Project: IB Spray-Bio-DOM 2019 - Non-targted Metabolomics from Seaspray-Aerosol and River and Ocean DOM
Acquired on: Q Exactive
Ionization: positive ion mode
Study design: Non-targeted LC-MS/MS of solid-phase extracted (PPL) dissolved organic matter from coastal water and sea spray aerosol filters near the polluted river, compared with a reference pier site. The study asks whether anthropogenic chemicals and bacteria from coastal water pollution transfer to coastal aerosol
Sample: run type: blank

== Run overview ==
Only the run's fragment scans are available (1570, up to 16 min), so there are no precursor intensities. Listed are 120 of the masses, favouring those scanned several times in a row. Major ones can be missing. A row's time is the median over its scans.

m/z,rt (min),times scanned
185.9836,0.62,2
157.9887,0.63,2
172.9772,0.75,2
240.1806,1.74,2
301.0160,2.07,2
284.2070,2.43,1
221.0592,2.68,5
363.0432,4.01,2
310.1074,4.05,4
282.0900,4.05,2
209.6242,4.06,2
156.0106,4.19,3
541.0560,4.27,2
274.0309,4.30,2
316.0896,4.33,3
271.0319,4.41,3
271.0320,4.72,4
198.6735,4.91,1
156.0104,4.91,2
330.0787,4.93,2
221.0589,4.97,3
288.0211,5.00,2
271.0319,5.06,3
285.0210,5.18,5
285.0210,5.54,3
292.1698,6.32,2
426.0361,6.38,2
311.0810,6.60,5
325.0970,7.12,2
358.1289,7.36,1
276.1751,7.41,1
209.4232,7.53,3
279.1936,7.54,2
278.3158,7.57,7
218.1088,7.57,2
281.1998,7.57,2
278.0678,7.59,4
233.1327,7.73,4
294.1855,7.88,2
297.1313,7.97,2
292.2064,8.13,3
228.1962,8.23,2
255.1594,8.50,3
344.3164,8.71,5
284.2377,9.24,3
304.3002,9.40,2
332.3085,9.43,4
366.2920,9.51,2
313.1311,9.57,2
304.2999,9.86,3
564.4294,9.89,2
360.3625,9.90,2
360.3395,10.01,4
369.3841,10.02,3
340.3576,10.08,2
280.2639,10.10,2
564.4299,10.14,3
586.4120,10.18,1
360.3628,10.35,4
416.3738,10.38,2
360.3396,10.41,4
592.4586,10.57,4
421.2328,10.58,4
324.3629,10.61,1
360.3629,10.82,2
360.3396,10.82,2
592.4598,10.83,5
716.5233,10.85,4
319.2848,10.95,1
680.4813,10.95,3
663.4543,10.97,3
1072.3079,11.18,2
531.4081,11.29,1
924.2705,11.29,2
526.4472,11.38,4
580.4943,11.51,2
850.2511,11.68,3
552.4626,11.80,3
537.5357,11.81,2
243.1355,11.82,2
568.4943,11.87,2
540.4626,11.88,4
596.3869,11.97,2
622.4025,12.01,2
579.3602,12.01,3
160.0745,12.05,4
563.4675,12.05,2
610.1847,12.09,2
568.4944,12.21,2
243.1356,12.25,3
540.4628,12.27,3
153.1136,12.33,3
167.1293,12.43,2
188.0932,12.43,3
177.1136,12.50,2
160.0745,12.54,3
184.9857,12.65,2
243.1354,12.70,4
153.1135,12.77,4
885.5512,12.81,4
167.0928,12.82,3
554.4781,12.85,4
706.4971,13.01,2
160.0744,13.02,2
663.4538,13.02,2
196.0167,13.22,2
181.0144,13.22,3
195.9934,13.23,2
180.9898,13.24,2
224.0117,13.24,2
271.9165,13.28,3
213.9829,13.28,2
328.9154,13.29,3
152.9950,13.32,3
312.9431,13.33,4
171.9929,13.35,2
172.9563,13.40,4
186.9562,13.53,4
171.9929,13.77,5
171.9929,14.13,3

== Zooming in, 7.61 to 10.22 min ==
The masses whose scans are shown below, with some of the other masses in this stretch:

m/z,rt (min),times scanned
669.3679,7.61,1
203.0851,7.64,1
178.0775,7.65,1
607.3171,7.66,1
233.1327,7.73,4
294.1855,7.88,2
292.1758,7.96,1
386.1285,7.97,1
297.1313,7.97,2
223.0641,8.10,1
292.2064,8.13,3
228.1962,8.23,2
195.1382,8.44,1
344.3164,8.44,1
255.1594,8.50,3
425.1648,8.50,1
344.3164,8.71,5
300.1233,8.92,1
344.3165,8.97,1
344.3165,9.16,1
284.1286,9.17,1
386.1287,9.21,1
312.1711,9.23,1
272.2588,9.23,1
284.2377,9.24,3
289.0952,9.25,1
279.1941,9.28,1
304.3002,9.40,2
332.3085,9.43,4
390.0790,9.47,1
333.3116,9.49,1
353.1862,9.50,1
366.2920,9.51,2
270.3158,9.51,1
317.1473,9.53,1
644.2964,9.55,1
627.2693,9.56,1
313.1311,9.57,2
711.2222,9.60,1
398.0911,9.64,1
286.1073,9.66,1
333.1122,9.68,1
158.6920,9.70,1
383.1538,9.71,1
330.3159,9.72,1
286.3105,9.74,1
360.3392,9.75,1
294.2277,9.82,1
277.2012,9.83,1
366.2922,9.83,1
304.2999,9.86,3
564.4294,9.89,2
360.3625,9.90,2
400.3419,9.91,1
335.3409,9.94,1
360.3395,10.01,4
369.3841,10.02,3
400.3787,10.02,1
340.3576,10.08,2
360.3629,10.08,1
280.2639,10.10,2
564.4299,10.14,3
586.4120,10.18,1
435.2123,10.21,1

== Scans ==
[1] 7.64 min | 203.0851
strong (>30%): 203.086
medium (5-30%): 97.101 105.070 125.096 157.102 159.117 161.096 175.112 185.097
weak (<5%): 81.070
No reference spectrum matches. Formula: undetermined. Fragments with one fitting formula: 125.096 C8H13O+, 97.101 C7H13+, 81.070 C6H9+.

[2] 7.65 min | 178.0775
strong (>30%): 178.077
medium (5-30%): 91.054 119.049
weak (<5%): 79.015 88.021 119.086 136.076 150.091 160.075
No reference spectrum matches. Formula: undetermined.

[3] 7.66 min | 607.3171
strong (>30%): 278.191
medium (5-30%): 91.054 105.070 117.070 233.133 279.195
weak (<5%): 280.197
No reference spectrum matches. Candidate ion formulas, none certain: C38H43N2O5+, score 0.26. Fragments with one fitting formula: 117.070 C9H9+, 105.070 C8H9+, 91.054 C7H7+.

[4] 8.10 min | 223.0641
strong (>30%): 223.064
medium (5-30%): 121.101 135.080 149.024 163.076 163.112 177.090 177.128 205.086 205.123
Reads as calcium adduct ion (CaC10H15O3+). Estimated probability 0.53.

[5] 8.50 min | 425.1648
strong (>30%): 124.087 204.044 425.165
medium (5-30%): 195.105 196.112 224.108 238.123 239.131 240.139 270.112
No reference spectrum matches. Candidate ion formulas, none certain: C22H25N4O3S+, score 0.68. The first would be C22H24N4O3S as [M+H]+. If C22H25N4O3S+: assigned product ions: 270.112 C16H16NO3+, 224.108 C15H14NO+, 124.087 C6H10N3+.

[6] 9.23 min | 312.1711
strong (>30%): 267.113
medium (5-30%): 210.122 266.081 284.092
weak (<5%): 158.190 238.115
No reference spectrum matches. Candidate ion formulas, none certain: C18H22N3O2+, score 0.33. Precursor loses C2H7N to 267.113.

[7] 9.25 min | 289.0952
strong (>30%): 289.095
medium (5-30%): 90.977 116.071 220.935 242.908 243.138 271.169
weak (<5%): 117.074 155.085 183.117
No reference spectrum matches. Formula: undetermined. Fragments with one fitting formula: 155.085 C12H11+, 116.071 C5H10NO2+.

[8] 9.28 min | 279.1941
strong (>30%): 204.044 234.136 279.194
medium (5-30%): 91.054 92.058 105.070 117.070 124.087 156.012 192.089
Best ion formula, uncertain: C20H24N+. What was isolated is the M+1 isotope of that ion.

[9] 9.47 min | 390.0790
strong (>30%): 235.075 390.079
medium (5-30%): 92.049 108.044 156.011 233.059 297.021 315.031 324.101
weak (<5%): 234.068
Best ion formula, uncertain: C17H17ClN5O2S+. Estimated probability 0.62.
Fragment ions:
m/z 92.049 C6H6N+
m/z 108.044 C6H6NO+
m/z 234.068 C13H13ClNO+ (loss of C4H4N4OS)
m/z 297.021 C11H10ClN4O2S+ (loss of C6H7N)
m/z 324.101 C17H15ClN5+ (loss of H2O2S)
m/z 390.079 C17H17ClN5O2S+ (precursor)

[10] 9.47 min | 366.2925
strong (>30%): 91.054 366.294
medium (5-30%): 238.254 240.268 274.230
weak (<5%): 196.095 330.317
Likely formula C23H41ClN ([M]+, ion C23H41ClN+). Estimated probability 0.87. Likely class: Benzene and substituted derivatives.
Fragment ions:
m/z 91.054 C7H7+
m/z 238.254 C16H32N+ (loss of C7H9Cl)
m/z 240.268 C16H34N+ (loss of C7H7Cl)
m/z 274.230 C16H33ClN+ (loss of C7H8)
m/z 330.317 C23H40N+ (loss of HCl)
m/z 366.294 C23H41ClN+ (precursor)
Possible structures for C23H41ClN [M]+ (probability):
CCCCCCCCCCCCCC(Cl)[N+](C)(C)Cc1ccccc1 (in silico), p=11%
CCCCCCCCCCCCC(Cl)C[N+](C)(C)Cc1ccccc1 (in silico), p=4%
something else, p=85%

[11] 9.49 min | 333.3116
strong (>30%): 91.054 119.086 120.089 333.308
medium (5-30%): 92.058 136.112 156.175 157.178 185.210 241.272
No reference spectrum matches. Candidate ion formulas, none certain: C18H41N2O3+, score 0.30. Fragments with one fitting formula: 156.175 C10H22N+, 119.086 C9H11+, 91.054 C7H7+.

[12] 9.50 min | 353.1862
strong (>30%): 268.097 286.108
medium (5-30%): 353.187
[M+H]+ of C21H24N2O3, probably O=C(c1cc2cc3c4c(c2oc1=O)CCCN4CCC3)N1CCCCC1. Estimated probability 0.74. Likely class: Coumarins and derivatives.
Fragment ions:
m/z 268.097 C16H14NO3+ (*C(=O)c1cc2cc3c4c(c2oc1=O)CCCN4CCC3)
m/z 353.187 C21H25N2O3+ (precursor)
Possible structures for C21H24N2O3 [M+H]+ (probability):
O=C(c1cc2cc3c4c(c2oc1=O)CCCN4CCC3)N1CCCCC1, p=74%
something else, p=26%

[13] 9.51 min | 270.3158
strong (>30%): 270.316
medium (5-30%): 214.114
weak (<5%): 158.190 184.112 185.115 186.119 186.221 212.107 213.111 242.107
Ion formula C18H40N+; adduct and structure open. This scan alone may not settle the call.

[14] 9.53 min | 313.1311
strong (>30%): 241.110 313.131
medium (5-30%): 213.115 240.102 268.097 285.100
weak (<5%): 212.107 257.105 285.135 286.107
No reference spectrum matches. Candidate ion formulas, none certain: C14H22N2O4P+, score 0.08. Precursor loses CO to 285.135, C2H4 to 285.100.

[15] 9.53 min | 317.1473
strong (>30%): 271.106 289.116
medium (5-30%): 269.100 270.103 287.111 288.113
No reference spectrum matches. Formula: undetermined. Precursor loses C2H4 to 289.116, C2H6O to 271.106.

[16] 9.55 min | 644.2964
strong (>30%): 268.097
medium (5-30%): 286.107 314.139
[2M+NH4]+ of C18H19NO4, probably Coumarin 314, CCOC(=O)c1cc2cc3c4c(c2oc1=O)CCCN4CCC3. This ion alone may not settle the call. Estimated probability 0.74.
Fragment ions:
m/z 268.097 C16H14NO3+ (*C(=O)c1cc2cc3c4c(c2oc1=O)CCCN4CCC3)
m/z 286.107 C16H16NO4+ (*OC(=O)c1cc2cc3c4c(c2oc1=O)CCCN4CCC3)
m/z 314.139 C18H20NO4+

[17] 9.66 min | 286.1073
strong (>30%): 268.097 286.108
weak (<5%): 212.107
[M+H]+ of C16H15NO4, probably Coumarin 343, O=C(O)c1cc2cc3c4c(c2oc1=O)CCCN4CCC3. Estimated probability 0.81. Likely class: Coumarins and derivatives.
Fragment ions:
m/z 268.097 C16H14NO3+ (loss of H2O)
m/z 286.108 C16H16NO4+ (precursor)
Possible structures for C16H15NO4 [M+H]+ (probability):
Coumarin 343, O=C(O)c1cc2cc3c4c(c2oc1=O)CCCN4CCC3, p=81%
something else, p=19%

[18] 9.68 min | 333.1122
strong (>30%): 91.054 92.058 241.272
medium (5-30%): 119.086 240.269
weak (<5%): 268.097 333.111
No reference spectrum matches. Formula: undetermined. Fragments with one fitting formula: 119.086 C9H11+, 91.054 C7H7+.

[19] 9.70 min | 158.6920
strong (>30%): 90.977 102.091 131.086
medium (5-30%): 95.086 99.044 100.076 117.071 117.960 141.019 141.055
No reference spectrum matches. Formula: undetermined.

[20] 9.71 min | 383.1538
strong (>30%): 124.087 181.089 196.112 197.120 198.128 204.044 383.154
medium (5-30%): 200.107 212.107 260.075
Likely formula C20H22N4O2S ([M+H]+, ion C20H23N4O2S+). Estimated probability 0.76. Likely class: Benzene and substituted derivatives.
Fragment ions:
m/z 124.087 C6H10N3+
m/z 197.120 C14H15N+•
m/z 198.128 C14H16N+ (loss of C6H7N3O2S)
m/z 200.107 C13H14NO+ (loss of C7H9N3OS)
m/z 212.107 C14H14NO+ (loss of C6H9N3OS)
m/z 260.075 C14H14NO2S+ (loss of C6H9N3)
m/z 383.154 C20H23N4O2S+ (precursor)

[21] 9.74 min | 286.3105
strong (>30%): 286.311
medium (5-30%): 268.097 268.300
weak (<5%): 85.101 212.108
Likely formula C18H39NO ([M+H]+, ion C18H40NO+).

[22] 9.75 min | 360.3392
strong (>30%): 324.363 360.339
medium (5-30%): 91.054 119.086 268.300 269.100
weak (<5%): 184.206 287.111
Best ion formula, uncertain: C22H47ClN+. Estimated probability 0.57.
Fragment ions:
m/z 268.300 C18H38N+ (loss of C4H9Cl)
m/z 324.363 C22H46N+ (loss of HCl)
m/z 360.339 C22H47ClN+ (precursor)

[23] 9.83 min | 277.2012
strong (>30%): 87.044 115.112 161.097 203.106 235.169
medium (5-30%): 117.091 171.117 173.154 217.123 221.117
Likely formula C14H28O5 ([M+H]+, ion C14H29O5+). Estimated probability 0.83.
Fragment ions:
m/z 87.044 C4H7O2+ (loss of C10H22O3)
m/z 115.112 C7H15O+ (loss of C7H14O4)
m/z 117.091 C6H13O2+ (loss of C8H16O3)
m/z 161.097 C11H13O+
m/z 173.154 C10H21O2+ (loss of C4H8O3)

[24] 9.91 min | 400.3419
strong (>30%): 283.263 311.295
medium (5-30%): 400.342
Best ion formula, uncertain: C23H46NO4+. Estimated probability 0.72.
Fragment ions:
m/z 283.263 C18H35O2+ (loss of C5H11NO2)
m/z 311.295 C20H39O2+ (loss of C3H7NO2)
m/z 400.342 C23H46NO4+ (precursor)

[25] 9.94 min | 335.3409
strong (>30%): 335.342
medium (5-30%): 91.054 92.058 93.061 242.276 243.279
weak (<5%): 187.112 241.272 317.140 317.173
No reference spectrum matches. Formula: undetermined. Fragments with one fitting formula: 91.054 C7H7+.

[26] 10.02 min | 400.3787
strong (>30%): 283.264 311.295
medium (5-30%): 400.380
Ion formula C24H50NO3+; adduct and structure open. Estimated probability 0.98.
Fragment ions:
m/z 283.264 C18H35O2+ (loss of C6H15NO)
m/z 311.295 C20H39O2+ (loss of C4H11NO)
m/z 400.380 C24H50NO3+ (precursor)
Possible structures for C24H50NO3 [M]+ (probability):
2-hydroxyethyl-dimethyl-(2-octadecanoyloxyethyl)azanium, CCCCCCCCCCCCCCCCCC(=O)OCC[N+](C)(C)CCO, p=26%
something else, p=74%

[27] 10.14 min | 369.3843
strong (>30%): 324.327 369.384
Likely Stearamidopropyl dimethylamine, CCCCCCCCCCCCCCCCCC(=O)NCCCN(C)C or a close isomer (C23H48N2O, [M+H]+). Estimated probability 0.81. Likely class: Fatty Acyls.
Fragment ions:
m/z 324.327 C21H42NO+ (loss of C2H7N)
m/z 369.384 C23H49N2O+ (precursor)

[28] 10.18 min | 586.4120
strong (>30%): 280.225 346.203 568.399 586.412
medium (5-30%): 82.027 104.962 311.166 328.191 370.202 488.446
Best ion formula, uncertain: C30H61NNaO6S+. Estimated probability 0.72. Likely class: Fatty Acyls.
Fragment ions:
m/z 82.027 C2H5NNaO+
m/z 104.962 H2NaO3S+
m/z 280.225 C15H31NNaO2+
m/z 311.166 C15H28NaO3S+
m/z 328.191 C15H31NNaO3S+
m/z 346.203 C15H33NNaO4S+
m/z 370.202 C17H33NNaO4S+
m/z 488.446 C30H59NNaO2+ (loss of H2O4S)
m/z 586.412 C30H61NNaO6S+ (precursor)
Possible structures for C30H61NO6S [M+Na]+ (probability):
CCCCCCCCCCCCCC(O)C(=O)NC(CS(=O)(=O)O)C(O)CCCCCCCCCCCC, p=18%
something else, p=82%

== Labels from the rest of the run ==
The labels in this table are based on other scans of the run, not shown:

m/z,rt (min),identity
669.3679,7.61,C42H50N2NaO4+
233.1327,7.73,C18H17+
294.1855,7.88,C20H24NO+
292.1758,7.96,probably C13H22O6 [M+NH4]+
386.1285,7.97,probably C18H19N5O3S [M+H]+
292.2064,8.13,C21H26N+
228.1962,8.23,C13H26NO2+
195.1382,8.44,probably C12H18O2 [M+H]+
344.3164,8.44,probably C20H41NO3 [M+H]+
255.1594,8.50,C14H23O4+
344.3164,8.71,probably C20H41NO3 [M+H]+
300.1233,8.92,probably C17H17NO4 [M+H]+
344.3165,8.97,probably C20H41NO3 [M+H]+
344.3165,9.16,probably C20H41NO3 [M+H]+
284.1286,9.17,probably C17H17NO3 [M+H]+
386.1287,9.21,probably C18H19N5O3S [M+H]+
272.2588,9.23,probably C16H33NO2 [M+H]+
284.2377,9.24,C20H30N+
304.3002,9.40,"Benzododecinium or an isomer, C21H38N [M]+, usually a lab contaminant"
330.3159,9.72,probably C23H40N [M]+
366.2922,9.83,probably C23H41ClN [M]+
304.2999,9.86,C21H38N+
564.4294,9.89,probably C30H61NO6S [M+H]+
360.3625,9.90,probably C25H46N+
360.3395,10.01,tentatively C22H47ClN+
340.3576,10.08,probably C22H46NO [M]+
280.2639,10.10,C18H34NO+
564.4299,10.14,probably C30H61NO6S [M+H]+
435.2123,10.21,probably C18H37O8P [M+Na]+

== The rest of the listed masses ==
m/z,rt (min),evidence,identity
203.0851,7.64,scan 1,not assigned
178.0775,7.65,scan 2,not assigned
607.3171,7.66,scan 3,not assigned
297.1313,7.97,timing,probably [M+Na]+ of the molecule that gives 292.1758 (C13H22O6)
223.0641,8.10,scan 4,probably a calcium adduct ion
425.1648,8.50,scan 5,not assigned
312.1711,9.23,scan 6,not assigned
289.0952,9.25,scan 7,not assigned
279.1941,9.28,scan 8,perhaps an isotope peak of C20H24N+
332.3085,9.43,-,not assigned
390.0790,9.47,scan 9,tentatively C17H17ClN5O2S+
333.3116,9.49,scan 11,not assigned
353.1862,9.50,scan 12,"likely O=C(c1cc2cc3c4c(c2oc1=O)CCCN4CCC3)N1CCCCC1, C21H24N2O3 [M+H]+"
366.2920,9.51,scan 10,probably C23H41ClN [M]+
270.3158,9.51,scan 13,probably C18H40N+
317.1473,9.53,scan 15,not assigned
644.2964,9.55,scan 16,"likely Coumarin 314, C18H19NO4 [2M+NH4]+, usually a lab contaminant"
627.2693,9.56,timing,"probably [2M+H]+ of the molecule that gives 644.2964 (likely Coumarin 314), usually a lab contaminant"
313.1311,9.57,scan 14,not assigned
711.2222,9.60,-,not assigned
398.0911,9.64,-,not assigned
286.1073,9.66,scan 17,"likely Coumarin 343, C16H15NO4 [M+H]+, usually a lab contaminant"
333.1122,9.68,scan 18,not assigned
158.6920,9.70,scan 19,not assigned
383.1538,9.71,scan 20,probably C20H22N4O2S [M+H]+
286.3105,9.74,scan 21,probably C18H39NO [M+H]+
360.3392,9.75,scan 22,tentatively C22H47ClN+
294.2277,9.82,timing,probably [M+NH4]+ of the molecule that gives 277.2012 (C14H28O5)
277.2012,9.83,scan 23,probably C14H28O5 [M+H]+
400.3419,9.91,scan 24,tentatively C23H46NO4+
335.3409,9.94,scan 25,not assigned
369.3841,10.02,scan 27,"likely Stearamidopropyl dimethylamine or an isomer, C23H48N2O [M+H]+, usually a lab contaminant"
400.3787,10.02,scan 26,C24H50NO3+
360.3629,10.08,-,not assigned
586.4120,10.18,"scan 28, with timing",probably [M+Na]+ of the molecule that gives 564.4299 (C30H61NO6S)

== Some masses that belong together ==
- At 7.96 min, 2 masses probably come from one molecule, C13H22O6: 292.1758 [M+NH4]+ and 297.1313 [M+Na]+.
- At 9.55 min, 2 masses probably come from one molecule, likely Coumarin 314 (C18H19NO4), usually a lab contaminant: 644.2964 [2M+NH4]+ and 627.2693 [2M+H]+.
- At 9.83 min, 2 masses probably come from one molecule, C14H28O5: 277.2012 [M+H]+ and 294.2277 [M+NH4]+.
- At 10.14 min, 2 masses probably come from one molecule, C30H61NO6S: 564.4299 [M+H]+ and 586.4120 [M+Na]+.